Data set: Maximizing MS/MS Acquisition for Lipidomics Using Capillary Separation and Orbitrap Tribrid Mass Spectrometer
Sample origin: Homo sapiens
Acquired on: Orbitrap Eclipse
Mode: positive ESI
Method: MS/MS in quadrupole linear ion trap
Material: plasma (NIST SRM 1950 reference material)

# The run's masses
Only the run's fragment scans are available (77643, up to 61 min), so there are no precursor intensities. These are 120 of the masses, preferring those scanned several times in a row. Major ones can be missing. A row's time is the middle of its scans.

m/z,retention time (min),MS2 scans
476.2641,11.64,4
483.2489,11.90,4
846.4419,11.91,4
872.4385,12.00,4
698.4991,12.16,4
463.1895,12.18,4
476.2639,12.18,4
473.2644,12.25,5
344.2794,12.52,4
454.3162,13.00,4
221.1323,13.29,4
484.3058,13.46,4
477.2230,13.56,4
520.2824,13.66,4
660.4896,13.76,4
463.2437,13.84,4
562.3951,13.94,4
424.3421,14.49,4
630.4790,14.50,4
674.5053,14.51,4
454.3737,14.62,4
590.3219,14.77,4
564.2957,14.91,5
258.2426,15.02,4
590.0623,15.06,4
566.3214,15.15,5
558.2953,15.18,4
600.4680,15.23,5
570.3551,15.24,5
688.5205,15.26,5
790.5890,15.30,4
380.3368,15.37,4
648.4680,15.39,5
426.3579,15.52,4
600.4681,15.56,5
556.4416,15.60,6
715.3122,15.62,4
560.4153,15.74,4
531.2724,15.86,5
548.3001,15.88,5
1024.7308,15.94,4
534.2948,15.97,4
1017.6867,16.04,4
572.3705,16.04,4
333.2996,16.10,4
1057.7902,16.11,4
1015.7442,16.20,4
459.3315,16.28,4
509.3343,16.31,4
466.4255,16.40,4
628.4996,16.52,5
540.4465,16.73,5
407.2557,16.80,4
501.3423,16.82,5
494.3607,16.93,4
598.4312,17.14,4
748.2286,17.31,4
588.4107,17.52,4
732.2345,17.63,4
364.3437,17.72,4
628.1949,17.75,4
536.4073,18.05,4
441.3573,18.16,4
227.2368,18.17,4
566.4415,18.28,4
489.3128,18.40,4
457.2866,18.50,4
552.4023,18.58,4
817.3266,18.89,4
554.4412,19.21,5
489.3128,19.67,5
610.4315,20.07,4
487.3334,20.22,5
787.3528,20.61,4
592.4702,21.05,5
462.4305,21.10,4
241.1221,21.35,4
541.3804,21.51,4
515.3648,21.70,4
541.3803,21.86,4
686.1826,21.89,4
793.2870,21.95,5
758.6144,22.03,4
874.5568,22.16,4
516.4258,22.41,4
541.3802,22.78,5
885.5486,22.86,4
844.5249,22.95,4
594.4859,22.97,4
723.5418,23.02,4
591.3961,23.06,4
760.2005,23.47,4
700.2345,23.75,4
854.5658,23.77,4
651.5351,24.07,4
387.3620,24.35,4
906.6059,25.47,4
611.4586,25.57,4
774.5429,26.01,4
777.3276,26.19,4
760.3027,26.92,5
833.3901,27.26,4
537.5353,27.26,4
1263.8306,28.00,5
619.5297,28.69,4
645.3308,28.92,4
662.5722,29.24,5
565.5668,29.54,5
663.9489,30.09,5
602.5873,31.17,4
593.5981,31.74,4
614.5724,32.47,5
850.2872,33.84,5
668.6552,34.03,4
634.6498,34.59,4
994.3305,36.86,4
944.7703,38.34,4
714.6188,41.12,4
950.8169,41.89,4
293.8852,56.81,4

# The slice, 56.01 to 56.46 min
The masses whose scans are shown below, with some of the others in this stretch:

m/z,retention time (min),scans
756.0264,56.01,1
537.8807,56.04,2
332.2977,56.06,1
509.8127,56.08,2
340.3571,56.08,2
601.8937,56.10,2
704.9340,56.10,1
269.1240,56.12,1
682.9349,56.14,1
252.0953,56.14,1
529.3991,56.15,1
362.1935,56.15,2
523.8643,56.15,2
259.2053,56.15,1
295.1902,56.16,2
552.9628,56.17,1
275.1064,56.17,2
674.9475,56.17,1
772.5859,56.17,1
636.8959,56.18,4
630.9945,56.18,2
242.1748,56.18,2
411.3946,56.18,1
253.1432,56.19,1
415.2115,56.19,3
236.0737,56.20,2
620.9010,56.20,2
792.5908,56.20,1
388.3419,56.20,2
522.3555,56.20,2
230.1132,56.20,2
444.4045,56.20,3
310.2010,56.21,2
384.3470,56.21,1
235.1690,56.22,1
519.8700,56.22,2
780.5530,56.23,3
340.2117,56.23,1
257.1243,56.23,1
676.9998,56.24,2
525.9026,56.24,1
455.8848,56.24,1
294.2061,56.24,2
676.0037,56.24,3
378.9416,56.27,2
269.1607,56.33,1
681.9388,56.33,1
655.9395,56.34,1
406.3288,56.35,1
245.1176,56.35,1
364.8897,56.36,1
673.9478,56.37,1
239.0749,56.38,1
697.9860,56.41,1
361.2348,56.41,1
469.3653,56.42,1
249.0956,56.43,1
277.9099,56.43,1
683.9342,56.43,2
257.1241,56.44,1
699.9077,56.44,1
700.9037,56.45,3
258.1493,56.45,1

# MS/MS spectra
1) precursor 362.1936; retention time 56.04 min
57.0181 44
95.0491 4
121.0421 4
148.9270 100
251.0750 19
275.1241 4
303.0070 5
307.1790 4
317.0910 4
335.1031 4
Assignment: Tentative composition C18H29NNaO5+. Another ion of the same compound would help confirm this. Some main peaks are unassigned, so the spectrum may be mixed.

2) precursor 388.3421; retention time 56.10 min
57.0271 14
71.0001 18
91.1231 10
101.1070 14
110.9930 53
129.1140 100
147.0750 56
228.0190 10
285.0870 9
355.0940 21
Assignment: Tentative composition C22H46NO4+. Some main peaks are unassigned, so the spectrum may be mixed.

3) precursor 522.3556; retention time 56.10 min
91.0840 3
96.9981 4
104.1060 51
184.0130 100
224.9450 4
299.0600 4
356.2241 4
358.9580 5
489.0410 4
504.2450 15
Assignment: Tentative composition C26H53NO7P+. Class: Glycerophospholipids.
Peak formulas, by exact mass:
- m/z 104.1060 C5H14NO+

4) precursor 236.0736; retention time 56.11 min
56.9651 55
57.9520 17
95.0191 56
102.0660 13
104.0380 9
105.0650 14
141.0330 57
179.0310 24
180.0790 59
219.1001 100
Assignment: Not annotated.

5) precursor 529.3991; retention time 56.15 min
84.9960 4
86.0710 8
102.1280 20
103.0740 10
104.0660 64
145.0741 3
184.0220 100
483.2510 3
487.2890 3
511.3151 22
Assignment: Unknown.

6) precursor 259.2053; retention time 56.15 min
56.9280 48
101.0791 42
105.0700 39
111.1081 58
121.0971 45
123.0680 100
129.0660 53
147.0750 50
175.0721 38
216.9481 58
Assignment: No annotation.

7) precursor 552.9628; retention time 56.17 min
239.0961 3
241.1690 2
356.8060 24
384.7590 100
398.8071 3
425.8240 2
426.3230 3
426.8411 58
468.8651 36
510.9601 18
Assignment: Reads as inorganic or metal-containing ion.

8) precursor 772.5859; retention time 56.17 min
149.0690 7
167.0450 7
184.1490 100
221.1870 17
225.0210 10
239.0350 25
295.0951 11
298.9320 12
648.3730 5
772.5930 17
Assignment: Tentative composition C43H83NO8P+. Some main peaks are unassigned, so the spectrum may be mixed.

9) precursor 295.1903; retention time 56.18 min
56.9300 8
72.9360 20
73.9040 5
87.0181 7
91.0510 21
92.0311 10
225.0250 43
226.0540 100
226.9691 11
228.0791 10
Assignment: Reads as siloxane background ion. This scan alone may not settle the call.

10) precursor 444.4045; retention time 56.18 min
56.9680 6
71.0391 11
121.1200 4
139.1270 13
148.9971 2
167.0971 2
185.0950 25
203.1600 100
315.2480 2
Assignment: Tentative composition C26H54NO4+. This scan alone may not settle the call. Some main peaks are unassigned, so the spectrum may be mixed.

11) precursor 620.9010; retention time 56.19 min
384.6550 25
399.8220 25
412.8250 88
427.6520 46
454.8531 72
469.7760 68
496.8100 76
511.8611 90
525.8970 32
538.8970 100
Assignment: Reads as inorganic or metal-containing ion.

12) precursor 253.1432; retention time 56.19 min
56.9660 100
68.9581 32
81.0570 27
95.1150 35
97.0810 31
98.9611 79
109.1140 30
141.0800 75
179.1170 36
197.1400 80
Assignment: Unknown.

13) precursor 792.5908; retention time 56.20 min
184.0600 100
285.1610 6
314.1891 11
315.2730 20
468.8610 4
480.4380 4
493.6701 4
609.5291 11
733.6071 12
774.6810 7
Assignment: A weak lead: PC 38:4, C46H84NO8P, [M+H-H2O]+.
Peak formulas, by exact mass:
- m/z 184.0600 C8H10NO4+
- m/z 285.1610 C15H26O3P+
- m/z 314.1891 C23H24N+

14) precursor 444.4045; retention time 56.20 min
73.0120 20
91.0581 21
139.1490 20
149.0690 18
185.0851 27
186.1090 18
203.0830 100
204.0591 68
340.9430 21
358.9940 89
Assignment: Tentative composition C26H54NO4+. Some main peaks are unassigned, so the spectrum may be mixed.

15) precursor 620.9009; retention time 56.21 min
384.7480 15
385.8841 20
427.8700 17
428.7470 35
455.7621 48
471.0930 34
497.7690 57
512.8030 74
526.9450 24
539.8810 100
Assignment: Reads as inorganic or metal-containing ion.

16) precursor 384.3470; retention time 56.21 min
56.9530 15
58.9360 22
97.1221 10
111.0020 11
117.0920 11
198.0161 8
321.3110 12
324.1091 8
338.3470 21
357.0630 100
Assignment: Tentative composition C23H46NO3+. Some main peaks are unassigned, so the spectrum may be mixed.

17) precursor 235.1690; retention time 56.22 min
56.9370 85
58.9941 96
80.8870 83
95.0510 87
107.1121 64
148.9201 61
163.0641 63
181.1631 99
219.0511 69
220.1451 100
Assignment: Tentative composition C15H23O2+. Some main peaks are unassigned, so the spectrum may be mixed.

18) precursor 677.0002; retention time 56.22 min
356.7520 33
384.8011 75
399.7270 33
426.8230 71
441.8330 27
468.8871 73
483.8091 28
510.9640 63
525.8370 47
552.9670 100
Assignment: Reads as inorganic or metal-containing ion.

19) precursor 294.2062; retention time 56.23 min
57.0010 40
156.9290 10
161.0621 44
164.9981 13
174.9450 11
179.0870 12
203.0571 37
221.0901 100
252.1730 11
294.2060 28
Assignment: Tentative composition C17H28NO3+. Some main peaks are unassigned, so the spectrum may be mixed.

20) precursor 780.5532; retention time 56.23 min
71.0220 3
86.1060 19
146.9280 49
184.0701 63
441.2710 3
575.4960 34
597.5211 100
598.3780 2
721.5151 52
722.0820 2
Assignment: Tentative composition C44H79NO8P+.

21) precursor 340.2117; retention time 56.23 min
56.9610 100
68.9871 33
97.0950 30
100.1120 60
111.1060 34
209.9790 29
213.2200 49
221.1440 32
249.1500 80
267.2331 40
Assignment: Tentative composition C18H30NO5+.

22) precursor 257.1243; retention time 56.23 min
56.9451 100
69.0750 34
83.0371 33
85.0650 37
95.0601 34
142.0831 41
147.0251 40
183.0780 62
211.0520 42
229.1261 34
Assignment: Unknown.

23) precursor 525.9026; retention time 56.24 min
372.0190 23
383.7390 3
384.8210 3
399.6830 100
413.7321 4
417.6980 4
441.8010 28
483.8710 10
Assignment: Reads as inorganic or metal-containing ion.

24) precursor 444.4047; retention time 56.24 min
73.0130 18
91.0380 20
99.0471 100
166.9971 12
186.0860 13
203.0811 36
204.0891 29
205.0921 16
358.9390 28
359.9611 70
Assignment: Ion formula C26H54NO4+; adduct and structure open. This scan alone may not settle the call. Some main peaks are unassigned, so the spectrum may be mixed.

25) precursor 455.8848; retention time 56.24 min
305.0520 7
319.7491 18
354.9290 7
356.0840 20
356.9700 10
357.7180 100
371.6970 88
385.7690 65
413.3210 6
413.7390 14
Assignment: Reads as inorganic or metal-containing ion.

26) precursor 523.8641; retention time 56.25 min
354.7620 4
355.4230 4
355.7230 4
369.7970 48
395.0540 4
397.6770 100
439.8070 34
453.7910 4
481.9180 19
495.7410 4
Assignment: Reads as inorganic or metal-containing ion.

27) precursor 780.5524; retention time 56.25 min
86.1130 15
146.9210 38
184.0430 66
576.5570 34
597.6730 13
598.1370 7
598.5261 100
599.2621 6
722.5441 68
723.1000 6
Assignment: Tentative composition C44H79NO8P+. This scan alone may not settle the call.

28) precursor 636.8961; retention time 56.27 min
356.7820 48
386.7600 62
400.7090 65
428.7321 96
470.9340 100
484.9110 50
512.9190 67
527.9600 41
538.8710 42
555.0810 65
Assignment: Reads as inorganic or metal-containing ion.

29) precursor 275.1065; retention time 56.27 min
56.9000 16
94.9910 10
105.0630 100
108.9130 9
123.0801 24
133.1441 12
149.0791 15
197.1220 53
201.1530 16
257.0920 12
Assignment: Unknown.

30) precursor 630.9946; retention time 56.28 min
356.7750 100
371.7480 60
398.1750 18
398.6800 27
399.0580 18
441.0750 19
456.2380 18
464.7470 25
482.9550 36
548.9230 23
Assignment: Reads as inorganic or metal-containing ion.

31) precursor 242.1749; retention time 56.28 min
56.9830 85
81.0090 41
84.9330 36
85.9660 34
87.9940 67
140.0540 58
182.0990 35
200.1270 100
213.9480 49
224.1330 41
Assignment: Tentative composition C13H24NO3+.

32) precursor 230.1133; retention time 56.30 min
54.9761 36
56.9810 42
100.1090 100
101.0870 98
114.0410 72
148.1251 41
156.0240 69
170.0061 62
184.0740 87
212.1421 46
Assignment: Not annotated.

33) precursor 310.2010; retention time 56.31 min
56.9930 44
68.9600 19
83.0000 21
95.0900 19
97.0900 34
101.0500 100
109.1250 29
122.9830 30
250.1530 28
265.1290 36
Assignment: Tentative composition C17H28NO4+. Some main peaks are unassigned, so the spectrum may be mixed.

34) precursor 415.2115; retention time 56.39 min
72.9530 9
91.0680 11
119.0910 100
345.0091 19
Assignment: Tentative composition C24H31O6+. This scan alone may not settle the call.

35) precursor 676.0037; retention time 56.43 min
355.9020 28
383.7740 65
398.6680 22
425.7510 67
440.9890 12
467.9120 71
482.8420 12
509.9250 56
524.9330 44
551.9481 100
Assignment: Reads as inorganic or metal-containing ion.

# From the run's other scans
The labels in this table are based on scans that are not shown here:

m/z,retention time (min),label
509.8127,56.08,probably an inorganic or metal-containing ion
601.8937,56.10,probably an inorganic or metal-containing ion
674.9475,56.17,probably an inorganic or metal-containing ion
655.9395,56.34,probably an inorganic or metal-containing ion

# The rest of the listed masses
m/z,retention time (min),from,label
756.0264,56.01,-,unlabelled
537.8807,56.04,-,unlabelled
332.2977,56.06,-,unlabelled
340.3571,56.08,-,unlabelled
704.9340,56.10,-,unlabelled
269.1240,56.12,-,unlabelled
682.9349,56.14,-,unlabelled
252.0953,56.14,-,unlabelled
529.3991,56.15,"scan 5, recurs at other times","unlabelled (perhaps background, or a peak's tail)"
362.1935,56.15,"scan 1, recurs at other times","tentatively C18H29NNaO5+ (the spectrum may be mixed) (perhaps background, or a peak's tail)"
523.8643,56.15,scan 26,probably an inorganic or metal-containing ion
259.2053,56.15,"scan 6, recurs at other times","unlabelled (perhaps background, or a peak's tail)"
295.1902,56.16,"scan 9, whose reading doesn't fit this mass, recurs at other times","unlabelled (perhaps background, or a peak's tail)"
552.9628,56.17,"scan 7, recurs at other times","probably an inorganic or metal-containing ion (perhaps background, or a peak's tail)"
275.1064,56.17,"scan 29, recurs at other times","unlabelled (perhaps background, or a peak's tail)"
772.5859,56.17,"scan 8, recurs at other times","tentatively C43H83NO8P+ (the spectrum may be mixed) (perhaps background, or a peak's tail)"
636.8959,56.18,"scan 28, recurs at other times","probably an inorganic or metal-containing ion (perhaps background, or a peak's tail)"
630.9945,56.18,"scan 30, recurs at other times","probably an inorganic or metal-containing ion (perhaps background, or a peak's tail)"
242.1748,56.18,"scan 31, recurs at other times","tentatively C13H24NO3+ (perhaps background, or a peak's tail)"
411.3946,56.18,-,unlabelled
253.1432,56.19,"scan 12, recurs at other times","unlabelled (perhaps background, or a peak's tail)"
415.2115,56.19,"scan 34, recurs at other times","tentatively C24H31O6+ (perhaps background, or a peak's tail)"
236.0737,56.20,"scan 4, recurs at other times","unlabelled (perhaps background, or a peak's tail)"
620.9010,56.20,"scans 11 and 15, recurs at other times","probably an inorganic or metal-containing ion (perhaps background, or a peak's tail)"
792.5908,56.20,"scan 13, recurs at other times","tentatively PC 38:4, C46H84NO8P [M+H-H2O]+ (perhaps background, or a peak's tail)"
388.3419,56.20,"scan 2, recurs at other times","tentatively C22H46NO4+ (the spectrum may be mixed) (perhaps background, or a peak's tail)"
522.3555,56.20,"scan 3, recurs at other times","tentatively C26H53NO7P+ (perhaps background, or a peak's tail)"
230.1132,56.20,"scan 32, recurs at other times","unlabelled (perhaps background, or a peak's tail)"
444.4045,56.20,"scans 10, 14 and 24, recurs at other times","tentatively C26H54NO4+ (the spectrum may be mixed) (perhaps background, or a peak's tail)"
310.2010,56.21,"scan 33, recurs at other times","tentatively C17H28NO4+ (the spectrum may be mixed) (perhaps background, or a peak's tail)"
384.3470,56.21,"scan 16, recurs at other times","tentatively C23H46NO3+ (the spectrum may be mixed) (perhaps background, or a peak's tail)"
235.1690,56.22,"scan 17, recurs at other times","tentatively C15H23O2+ (the spectrum may be mixed) (perhaps background, or a peak's tail)"
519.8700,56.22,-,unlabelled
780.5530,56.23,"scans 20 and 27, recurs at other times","tentatively C44H79NO8P+ (perhaps background, or a peak's tail)"
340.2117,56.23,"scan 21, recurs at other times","tentatively C18H30NO5+ (perhaps background, or a peak's tail)"
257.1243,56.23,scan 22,unlabelled
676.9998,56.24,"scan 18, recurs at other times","probably an inorganic or metal-containing ion (perhaps background, or a peak's tail)"
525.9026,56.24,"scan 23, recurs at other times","probably an inorganic or metal-containing ion (perhaps background, or a peak's tail)"
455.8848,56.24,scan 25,probably an inorganic or metal-containing ion
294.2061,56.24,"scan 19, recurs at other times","tentatively C17H28NO3+ (the spectrum may be mixed) (perhaps background, or a peak's tail)"
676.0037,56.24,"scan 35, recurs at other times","probably an inorganic or metal-containing ion (perhaps background, or a peak's tail)"
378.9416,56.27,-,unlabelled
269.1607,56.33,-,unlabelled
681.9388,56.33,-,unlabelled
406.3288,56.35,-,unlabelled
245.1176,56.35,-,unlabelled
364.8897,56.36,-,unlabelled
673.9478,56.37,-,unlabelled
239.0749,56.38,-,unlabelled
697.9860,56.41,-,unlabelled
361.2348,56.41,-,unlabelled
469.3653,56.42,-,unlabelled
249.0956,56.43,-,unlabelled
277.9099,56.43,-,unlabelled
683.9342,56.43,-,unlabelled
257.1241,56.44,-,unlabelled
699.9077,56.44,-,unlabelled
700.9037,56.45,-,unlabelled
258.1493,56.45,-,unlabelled